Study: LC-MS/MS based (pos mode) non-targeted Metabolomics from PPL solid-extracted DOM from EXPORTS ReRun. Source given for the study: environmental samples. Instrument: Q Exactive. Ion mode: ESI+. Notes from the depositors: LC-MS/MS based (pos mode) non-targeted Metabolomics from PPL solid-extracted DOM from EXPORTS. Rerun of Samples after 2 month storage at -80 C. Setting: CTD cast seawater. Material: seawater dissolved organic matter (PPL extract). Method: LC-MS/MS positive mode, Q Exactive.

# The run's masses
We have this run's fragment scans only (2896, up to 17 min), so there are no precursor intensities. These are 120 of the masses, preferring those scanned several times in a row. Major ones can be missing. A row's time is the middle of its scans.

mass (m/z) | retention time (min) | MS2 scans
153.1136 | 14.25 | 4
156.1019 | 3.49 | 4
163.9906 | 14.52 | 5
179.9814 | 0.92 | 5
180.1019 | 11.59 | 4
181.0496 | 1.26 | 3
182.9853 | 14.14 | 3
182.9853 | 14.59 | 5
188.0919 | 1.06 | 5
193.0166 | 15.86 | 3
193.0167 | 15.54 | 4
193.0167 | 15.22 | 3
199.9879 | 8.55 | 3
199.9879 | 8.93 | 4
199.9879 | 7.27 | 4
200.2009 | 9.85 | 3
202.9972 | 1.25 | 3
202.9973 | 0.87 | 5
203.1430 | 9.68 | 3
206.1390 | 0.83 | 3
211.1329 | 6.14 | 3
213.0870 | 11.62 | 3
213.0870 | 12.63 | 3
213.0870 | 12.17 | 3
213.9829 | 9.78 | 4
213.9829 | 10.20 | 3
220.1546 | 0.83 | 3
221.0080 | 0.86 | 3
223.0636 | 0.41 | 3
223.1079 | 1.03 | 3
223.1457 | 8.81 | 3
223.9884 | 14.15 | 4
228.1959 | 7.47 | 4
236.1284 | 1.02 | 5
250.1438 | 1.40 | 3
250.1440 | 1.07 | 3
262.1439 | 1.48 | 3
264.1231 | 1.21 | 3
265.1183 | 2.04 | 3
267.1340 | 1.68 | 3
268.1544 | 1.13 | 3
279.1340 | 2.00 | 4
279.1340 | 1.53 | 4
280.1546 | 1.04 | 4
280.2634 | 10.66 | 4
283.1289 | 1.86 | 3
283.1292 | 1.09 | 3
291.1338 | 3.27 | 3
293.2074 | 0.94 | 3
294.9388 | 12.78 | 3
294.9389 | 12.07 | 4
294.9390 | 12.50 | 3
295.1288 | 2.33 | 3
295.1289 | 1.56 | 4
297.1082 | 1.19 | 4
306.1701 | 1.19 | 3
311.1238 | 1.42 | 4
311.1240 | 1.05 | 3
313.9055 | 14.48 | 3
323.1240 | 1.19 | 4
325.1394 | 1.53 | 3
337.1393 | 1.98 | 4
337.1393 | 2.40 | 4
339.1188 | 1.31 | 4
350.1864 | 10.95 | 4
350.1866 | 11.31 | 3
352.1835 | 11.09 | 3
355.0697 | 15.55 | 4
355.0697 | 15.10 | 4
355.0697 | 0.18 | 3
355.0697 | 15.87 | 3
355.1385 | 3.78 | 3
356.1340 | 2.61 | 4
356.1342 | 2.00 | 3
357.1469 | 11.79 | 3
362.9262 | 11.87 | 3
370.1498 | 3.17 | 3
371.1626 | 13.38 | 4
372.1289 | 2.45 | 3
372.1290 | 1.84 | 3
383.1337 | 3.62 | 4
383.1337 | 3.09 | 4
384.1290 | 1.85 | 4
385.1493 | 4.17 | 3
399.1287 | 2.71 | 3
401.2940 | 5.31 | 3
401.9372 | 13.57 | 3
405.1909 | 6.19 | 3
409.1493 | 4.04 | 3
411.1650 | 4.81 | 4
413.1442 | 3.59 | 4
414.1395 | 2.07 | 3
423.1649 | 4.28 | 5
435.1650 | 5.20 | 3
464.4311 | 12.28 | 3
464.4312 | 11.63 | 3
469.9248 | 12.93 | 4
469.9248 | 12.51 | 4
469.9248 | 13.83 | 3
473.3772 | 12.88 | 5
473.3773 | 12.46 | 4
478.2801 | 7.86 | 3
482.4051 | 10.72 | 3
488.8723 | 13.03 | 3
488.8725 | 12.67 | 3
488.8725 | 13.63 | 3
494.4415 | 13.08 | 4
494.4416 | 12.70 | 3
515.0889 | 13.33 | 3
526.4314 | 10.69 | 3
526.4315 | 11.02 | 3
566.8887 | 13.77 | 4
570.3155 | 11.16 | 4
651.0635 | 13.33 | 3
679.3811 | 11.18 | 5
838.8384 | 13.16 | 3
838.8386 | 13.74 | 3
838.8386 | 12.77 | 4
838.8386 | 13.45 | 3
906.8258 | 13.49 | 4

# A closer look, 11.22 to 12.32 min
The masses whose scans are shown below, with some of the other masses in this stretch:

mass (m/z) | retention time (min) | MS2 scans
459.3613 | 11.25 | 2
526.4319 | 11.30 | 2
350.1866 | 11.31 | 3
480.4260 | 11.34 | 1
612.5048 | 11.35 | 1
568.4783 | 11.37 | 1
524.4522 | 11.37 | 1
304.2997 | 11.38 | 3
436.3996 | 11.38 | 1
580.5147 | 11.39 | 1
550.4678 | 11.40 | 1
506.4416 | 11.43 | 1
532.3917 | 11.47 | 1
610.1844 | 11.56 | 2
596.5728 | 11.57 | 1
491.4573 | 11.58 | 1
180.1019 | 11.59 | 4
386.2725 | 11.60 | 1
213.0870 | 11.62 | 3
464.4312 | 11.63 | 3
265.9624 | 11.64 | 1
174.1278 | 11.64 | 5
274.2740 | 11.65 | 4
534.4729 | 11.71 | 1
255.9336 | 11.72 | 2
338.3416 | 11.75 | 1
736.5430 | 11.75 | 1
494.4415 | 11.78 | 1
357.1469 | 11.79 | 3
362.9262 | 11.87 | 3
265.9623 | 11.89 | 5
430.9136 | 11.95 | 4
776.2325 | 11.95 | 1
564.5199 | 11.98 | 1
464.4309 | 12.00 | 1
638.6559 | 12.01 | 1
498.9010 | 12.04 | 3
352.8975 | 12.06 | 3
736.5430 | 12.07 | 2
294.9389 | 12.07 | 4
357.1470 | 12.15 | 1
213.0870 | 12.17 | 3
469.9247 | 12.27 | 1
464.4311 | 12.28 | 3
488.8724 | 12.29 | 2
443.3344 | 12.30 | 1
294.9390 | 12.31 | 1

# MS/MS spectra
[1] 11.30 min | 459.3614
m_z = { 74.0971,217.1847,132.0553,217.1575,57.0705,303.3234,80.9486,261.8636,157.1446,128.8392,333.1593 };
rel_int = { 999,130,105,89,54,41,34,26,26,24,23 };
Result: Formula candidates: C25H51N2O3S+, score 0.09. By mass alone: 74.0971 C4H12N+.

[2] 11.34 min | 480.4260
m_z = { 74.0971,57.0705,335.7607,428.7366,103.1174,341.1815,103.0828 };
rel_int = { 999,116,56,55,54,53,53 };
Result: The ion is C26H58NO6+. Likely class: Organooxygen compounds. A better scan would help confirm this.
Peak assignments: m/z 57.0705 C4H9+

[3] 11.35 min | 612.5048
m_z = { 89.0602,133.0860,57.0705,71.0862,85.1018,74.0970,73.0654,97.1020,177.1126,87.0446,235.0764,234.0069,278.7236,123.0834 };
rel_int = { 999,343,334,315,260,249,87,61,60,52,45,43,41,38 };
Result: The ion is C32H70NO9+. Likely class: Organooxygen compounds.
Peak assignments: m/z 97.1020 C7H13+; m/z 87.0446 C4H7O2+; m/z 85.1018 C6H13+; m/z 73.0654 C4H9O+; m/z 71.0862 C5H11+; m/z 57.0705 C4H9+

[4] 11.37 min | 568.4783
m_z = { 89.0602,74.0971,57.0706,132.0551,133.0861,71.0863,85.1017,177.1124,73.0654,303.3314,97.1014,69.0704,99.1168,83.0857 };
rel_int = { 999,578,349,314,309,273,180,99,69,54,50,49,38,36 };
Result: The ion is C30H66NO8+. Likely class: Organooxygen compounds.
Peak assignments: m/z 97.1014 C7H13+; m/z 85.1017 C6H13+; m/z 73.0654 C4H9O+; m/z 71.0863 C5H11+; m/z 69.0704 C5H9+; m/z 57.0706 C4H9+

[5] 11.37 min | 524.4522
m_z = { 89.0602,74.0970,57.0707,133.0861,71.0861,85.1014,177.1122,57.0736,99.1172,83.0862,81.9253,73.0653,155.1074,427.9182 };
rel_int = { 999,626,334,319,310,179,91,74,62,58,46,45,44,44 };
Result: The ion is C28H62NO7+. Likely class: Organooxygen compounds.
Peak assignments: m/z 155.1074 C9H15O2+; m/z 99.1172 C7H15+; m/z 85.1014 C6H13+; m/z 83.0862 C6H11+; m/z 73.0653 C4H9O+; m/z 71.0861 C5H11+; m/z 57.0707 C4H9+

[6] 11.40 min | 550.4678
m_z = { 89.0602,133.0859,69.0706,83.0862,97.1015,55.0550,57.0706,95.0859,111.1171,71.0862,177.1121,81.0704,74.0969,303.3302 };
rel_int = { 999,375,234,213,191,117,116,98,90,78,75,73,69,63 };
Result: Tentatively CCCCCCCCC=CCCCCCCCCOCCOCCOCCOCCOCCOCCO or a related isomer (C30H60O7, [M+NH4]+). Likely class: Organooxygen compounds.
Peak assignments: m/z 111.1171 C8H15+; m/z 97.1015 C7H13+; m/z 95.0859 C7H11+; m/z 83.0862 C6H11+; m/z 81.0704 C6H9+; m/z 71.0862 C5H11+; m/z 69.0706 C5H9+; m/z 57.0706 C4H9+; m/z 55.0550 C4H7+

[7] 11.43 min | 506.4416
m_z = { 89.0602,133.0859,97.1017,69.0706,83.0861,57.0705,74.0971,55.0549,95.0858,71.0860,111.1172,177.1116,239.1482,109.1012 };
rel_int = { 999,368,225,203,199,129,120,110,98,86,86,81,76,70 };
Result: Tentatively CCCCCCCCC=CCCCCCCCCOCCOCCOCCOCCOCCO or a related isomer (C28H56O6, [M+NH4]+).
Peak assignments: m/z 111.1172 C8H15+; m/z 109.1012 C8H13+; m/z 97.1017 C7H13+; m/z 95.0858 C7H11+; m/z 83.0861 C6H11+; m/z 71.0860 C5H11+; m/z 69.0706 C5H9+; m/z 57.0705 C4H9+; m/z 55.0549 C4H7+

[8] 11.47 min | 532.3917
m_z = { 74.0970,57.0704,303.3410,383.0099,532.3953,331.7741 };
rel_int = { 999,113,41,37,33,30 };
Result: Formula candidates: C32H55NO3P+, score 0.11. By mass alone: 74.0970 C4H12N+, 57.0704 C4H9+.

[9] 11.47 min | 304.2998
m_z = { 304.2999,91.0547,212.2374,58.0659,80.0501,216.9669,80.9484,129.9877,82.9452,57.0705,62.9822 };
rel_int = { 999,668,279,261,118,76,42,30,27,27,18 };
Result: Tentatively Benzododecinium, CCCCCCCCCCCC[N+](C)(C)Cc1ccccc1 or a related isomer (C21H38N, [M]+).
Peak assignments: m/z 304.2999 precursor; m/z 212.2374 C14H30N+ loss of C7H8; m/z 91.0547 C7H7+; m/z 80.0501 C5H6N+; m/z 58.0659 C3H8N+; m/z 57.0705 C4H9+

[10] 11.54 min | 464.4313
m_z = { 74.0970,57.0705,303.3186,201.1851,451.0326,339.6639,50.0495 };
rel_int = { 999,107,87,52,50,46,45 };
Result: By mass alone: 74.0970 C4H12N+, 57.0705 C4H9+.

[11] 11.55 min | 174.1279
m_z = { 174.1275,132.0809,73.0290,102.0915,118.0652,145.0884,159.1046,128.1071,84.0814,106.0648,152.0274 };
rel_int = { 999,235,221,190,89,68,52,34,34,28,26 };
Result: Likely 2,2,4-Trimethyl-1,2-dihydroquinoline, CC1=CC(C)(C)Nc2ccccc21 (C12H15N, [M+H]+).
Ranked candidates for C12H15N [M+H]+: 2,2,4-Trimethyl-1,2-dihydroquinoline, CC1=CC(C)(C)Nc2ccccc21: 75%; other: 25%
Peak assignments: m/z 174.1275 precursor; m/z 159.1046 C11H13N+•; m/z 145.0884 C10H11N+•; m/z 132.0809 C9H10N+ loss of C3H6; m/z 118.0652 C8H8N+ loss of C4H8; m/z 106.0648 C7H8N+ loss of C5H8; m/z 84.0814 C5H10N+ loss of C7H6

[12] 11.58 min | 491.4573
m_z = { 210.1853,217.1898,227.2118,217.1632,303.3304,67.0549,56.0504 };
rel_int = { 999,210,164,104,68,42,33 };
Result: The ion is C31H59N2O2+. A better scan would help confirm this.
Peak assignments: m/z 227.2118 C13H27N2O+; m/z 210.1853 C13H24NO+; m/z 67.0549 C5H7+

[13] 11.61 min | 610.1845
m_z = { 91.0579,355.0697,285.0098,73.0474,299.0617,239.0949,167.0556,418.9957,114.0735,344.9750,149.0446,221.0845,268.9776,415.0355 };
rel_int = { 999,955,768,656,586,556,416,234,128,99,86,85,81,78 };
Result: Likely siloxane background ion.

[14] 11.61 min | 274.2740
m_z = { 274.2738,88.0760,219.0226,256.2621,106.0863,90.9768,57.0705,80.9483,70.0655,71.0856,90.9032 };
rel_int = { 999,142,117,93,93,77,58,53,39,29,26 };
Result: Tentatively Lauryldiethanolamine, CCCCCCCCCCCCN(CCO)CCO or a related isomer (C16H35NO2, [M+H]+).

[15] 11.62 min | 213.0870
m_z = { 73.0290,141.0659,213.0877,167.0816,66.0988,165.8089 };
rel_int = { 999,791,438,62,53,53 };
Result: C9H13N2O4+; most likely C9H12N2O4 as [M+H]+. No structure assigned.
Ranked candidates for C9H12N2O4 [M+H]+: 3-[3-(2-carboxyethyl)imidazol-3-ium-1-yl]propanoic acid, O=C([O-])CC[n+]1ccn(CCC(=O)O)c1: 15%; other: 85%
Peak assignments: m/z 213.0877 precursor; m/z 167.0816 C8H11N2O2+ loss of CH2O2; m/z 141.0659 C6H9N2O2+ loss of C3H4O2; m/z 73.0290 C3H5O2+ loss of C6H8N2O2

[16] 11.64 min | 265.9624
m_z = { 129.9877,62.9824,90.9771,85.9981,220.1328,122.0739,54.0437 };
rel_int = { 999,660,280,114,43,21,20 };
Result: Likely inorganic or metal-containing ion.

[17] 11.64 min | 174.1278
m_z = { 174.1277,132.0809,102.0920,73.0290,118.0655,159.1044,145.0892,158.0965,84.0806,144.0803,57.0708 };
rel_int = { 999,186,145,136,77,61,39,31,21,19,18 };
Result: Likely 2,2,4-Trimethyl-1,2-dihydroquinoline, CC1=CC(C)(C)Nc2ccccc21 (C12H15N, [M+H]+). Likely class: Quinolines and derivatives.
Ranked candidates for C12H15N [M+H]+: 2,2,4-Trimethyl-1,2-dihydroquinoline, CC1=CC(C)(C)Nc2ccccc21: 76%; other: 24%
Peak assignments: m/z 174.1277 precursor; m/z 159.1044 C11H13N+•; m/z 158.0965 C11H12N+ loss of CH4; m/z 145.0892 C10H11N+•; m/z 144.0803 C10H10N+ loss of C2H6; m/z 132.0809 C9H10N+ loss of C3H6; m/z 118.0655 C8H8N+ loss of C4H8; m/z 84.0806 C5H10N+ loss of C7H6; m/z 57.0708 C4H9+ loss of C8H7N

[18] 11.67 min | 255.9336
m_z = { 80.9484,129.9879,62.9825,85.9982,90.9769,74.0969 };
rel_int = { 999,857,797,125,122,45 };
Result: Likely inorganic or metal-containing ion.

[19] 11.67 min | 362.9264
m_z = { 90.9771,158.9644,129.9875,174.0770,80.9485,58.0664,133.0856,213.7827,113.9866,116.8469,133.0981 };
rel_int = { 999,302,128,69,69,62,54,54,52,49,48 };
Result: Likely salt cluster ion.

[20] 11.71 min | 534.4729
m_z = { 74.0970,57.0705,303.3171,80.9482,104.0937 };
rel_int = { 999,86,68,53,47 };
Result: Formula candidates: C30H64NO6+, score 0.52. By mass alone: 74.0970 C4H12N+.

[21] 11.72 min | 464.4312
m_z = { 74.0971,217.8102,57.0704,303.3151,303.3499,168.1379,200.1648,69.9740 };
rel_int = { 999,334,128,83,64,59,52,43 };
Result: By mass alone: 74.0971 C4H12N+, 57.0704 C4H9+.

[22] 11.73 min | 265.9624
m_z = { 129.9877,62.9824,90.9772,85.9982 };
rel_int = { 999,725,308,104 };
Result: Likely inorganic or metal-containing ion.

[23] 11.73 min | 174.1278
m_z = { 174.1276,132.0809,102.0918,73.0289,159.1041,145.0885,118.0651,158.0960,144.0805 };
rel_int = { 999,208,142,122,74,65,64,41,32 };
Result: Likely 2,2,4-Trimethyl-1,2-dihydroquinoline, CC1=CC(C)(C)Nc2ccccc21 (C12H15N, [M+H]+).
Ranked candidates for C12H15N [M+H]+: 2,2,4-Trimethyl-1,2-dihydroquinoline, CC1=CC(C)(C)Nc2ccccc21: 76%; other: 24%
Peak assignments: m/z 174.1276 precursor; m/z 159.1041 C11H13N+•; m/z 158.0960 C11H12N+ loss of CH4; m/z 145.0885 C10H11N+•; m/z 144.0805 C10H10N+ loss of C2H6; m/z 132.0809 C9H10N+ loss of C3H6; m/z 118.0651 C8H8N+ loss of C4H8

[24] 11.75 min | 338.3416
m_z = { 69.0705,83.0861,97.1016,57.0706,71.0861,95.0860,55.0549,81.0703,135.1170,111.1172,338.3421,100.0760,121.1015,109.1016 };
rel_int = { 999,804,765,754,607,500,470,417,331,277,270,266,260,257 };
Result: C22H43NO, seen as [M+H]+: FA 22:1 amide. Double-bond position and branching are not determined. (fatty acid amide).
Peak assignments: m/z 338.3421 precursor; m/z 135.1170 C10H15+; m/z 121.1015 C9H13+; m/z 111.1172 C8H15+; m/z 109.1016 C8H13+; m/z 100.0760 C5H10NO+; m/z 97.1016 C7H13+; m/z 95.0860 C7H11+; m/z 83.0861 C6H11+; m/z 81.0703 C6H9+; m/z 71.0861 C5H11+; m/z 69.0705 C5H9+; m/z 57.0706 C4H9+; m/z 55.0549 C4H7+

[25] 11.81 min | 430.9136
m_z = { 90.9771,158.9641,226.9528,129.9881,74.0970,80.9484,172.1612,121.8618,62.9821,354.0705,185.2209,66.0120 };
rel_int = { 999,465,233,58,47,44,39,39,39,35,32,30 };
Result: Likely salt cluster ion.

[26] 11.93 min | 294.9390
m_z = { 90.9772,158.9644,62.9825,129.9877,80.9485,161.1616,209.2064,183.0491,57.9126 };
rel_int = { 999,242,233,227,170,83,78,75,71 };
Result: Likely salt cluster ion.

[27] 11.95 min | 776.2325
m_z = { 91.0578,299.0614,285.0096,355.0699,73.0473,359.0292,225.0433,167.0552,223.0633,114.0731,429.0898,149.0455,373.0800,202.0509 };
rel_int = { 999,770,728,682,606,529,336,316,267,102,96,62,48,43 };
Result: Likely siloxane background ion.

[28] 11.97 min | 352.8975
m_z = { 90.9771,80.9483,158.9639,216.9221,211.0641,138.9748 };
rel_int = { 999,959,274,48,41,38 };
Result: Likely inorganic or metal-containing ion.

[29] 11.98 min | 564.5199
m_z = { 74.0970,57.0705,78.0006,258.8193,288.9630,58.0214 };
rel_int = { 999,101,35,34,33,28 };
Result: By mass alone: 74.0970 C4H12N+, 57.0705 C4H9+.

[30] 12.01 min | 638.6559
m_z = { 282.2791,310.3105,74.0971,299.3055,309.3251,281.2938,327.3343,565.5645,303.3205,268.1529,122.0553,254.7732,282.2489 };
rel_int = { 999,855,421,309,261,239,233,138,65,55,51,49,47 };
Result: Formula candidates: C40H84N3O2+, score 0.25. By mass alone: 74.0971 C4H12N+.

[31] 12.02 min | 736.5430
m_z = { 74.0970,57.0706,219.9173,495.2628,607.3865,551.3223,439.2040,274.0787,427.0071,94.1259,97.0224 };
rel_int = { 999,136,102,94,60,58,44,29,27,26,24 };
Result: Formula candidates: C46H75NO4P+, score 0.18. By mass alone: 74.0970 C4H12N+.

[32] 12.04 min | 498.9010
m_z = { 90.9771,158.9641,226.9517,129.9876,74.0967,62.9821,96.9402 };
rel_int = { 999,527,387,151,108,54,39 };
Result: Likely salt cluster ion.

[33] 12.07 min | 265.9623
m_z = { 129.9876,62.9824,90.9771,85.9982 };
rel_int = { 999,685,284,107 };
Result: Likely inorganic or metal-containing ion.

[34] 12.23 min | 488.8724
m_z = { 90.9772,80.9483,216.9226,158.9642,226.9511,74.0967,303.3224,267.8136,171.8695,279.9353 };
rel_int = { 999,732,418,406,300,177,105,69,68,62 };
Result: Likely inorganic or metal-containing ion.

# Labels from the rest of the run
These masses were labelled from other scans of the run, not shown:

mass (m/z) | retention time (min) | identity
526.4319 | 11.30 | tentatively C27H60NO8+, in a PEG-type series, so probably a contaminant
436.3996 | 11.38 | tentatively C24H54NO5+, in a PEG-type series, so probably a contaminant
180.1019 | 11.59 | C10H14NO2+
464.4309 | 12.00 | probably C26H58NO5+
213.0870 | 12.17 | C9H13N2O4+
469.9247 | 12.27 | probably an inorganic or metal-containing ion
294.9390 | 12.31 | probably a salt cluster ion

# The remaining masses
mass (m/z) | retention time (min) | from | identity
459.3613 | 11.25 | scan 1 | unlabelled
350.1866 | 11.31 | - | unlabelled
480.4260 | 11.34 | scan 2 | probably C26H58NO6+, in a PEG-type series, so probably a contaminant
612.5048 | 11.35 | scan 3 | C32H70NO9+, in a PEG-type series, so probably a contaminant
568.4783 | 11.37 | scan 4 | C30H66NO8+, in a PEG-type series, so probably a contaminant
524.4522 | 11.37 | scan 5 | C28H62NO7+, in a PEG-type series, so probably a contaminant
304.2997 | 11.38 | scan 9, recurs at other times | tentatively Benzododecinium or an isomer, C21H38N [M]+, usually a lab contaminant (perhaps background, or a peak's tail)
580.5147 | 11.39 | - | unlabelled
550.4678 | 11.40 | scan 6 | tentatively CCCCCCCCC=CCCCCCCCCOCCOCCOCCOCCOCCOCCO or an isomer, C30H60O7 [M+NH4]+, usually a lab contaminant
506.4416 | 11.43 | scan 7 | tentatively CCCCCCCCC=CCCCCCCCCOCCOCCOCCOCCOCCO or an isomer, C28H56O6 [M+NH4]+, usually a lab contaminant
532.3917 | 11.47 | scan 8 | unlabelled
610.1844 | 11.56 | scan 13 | probably a siloxane background ion
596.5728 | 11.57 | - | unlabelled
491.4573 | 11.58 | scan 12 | probably C31H59N2O2+
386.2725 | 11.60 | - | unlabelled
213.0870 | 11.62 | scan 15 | probably C9H12N2O4 [M+H]+
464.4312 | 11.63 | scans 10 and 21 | unlabelled
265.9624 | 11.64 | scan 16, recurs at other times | probably an inorganic or metal-containing ion (perhaps background, or a peak's tail)
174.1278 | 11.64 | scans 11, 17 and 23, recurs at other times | likely 2,2,4-Trimethyl-1,2-dihydroquinoline, C12H15N [M+H]+, usually a lab contaminant (perhaps background, or a peak's tail)
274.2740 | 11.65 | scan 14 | tentatively Lauryldiethanolamine or an isomer, C16H35NO2 [M+H]+, usually a lab contaminant
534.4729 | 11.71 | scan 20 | unlabelled
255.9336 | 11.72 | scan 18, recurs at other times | probably an inorganic or metal-containing ion (perhaps background, or a peak's tail)
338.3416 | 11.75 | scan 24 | putatively FA 22:1 amide, C22H43NO [M+H]+, usually a lab contaminant
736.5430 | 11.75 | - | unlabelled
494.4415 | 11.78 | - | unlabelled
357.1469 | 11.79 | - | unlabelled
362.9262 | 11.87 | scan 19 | probably a salt cluster ion
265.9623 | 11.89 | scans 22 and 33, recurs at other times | probably an inorganic or metal-containing ion (perhaps background, or a peak's tail)
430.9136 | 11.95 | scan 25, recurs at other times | probably a salt cluster ion (perhaps background, or a peak's tail)
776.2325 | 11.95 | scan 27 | probably a siloxane background ion
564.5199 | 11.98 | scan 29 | unlabelled
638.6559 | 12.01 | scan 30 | unlabelled
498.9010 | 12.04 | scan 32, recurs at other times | probably a salt cluster ion (perhaps background, or a peak's tail)
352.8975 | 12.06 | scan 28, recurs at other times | probably an inorganic or metal-containing ion (perhaps background, or a peak's tail)
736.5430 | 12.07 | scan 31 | unlabelled
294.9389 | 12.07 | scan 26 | probably a salt cluster ion
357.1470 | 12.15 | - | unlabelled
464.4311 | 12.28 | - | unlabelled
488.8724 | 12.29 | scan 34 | probably an inorganic or metal-containing ion
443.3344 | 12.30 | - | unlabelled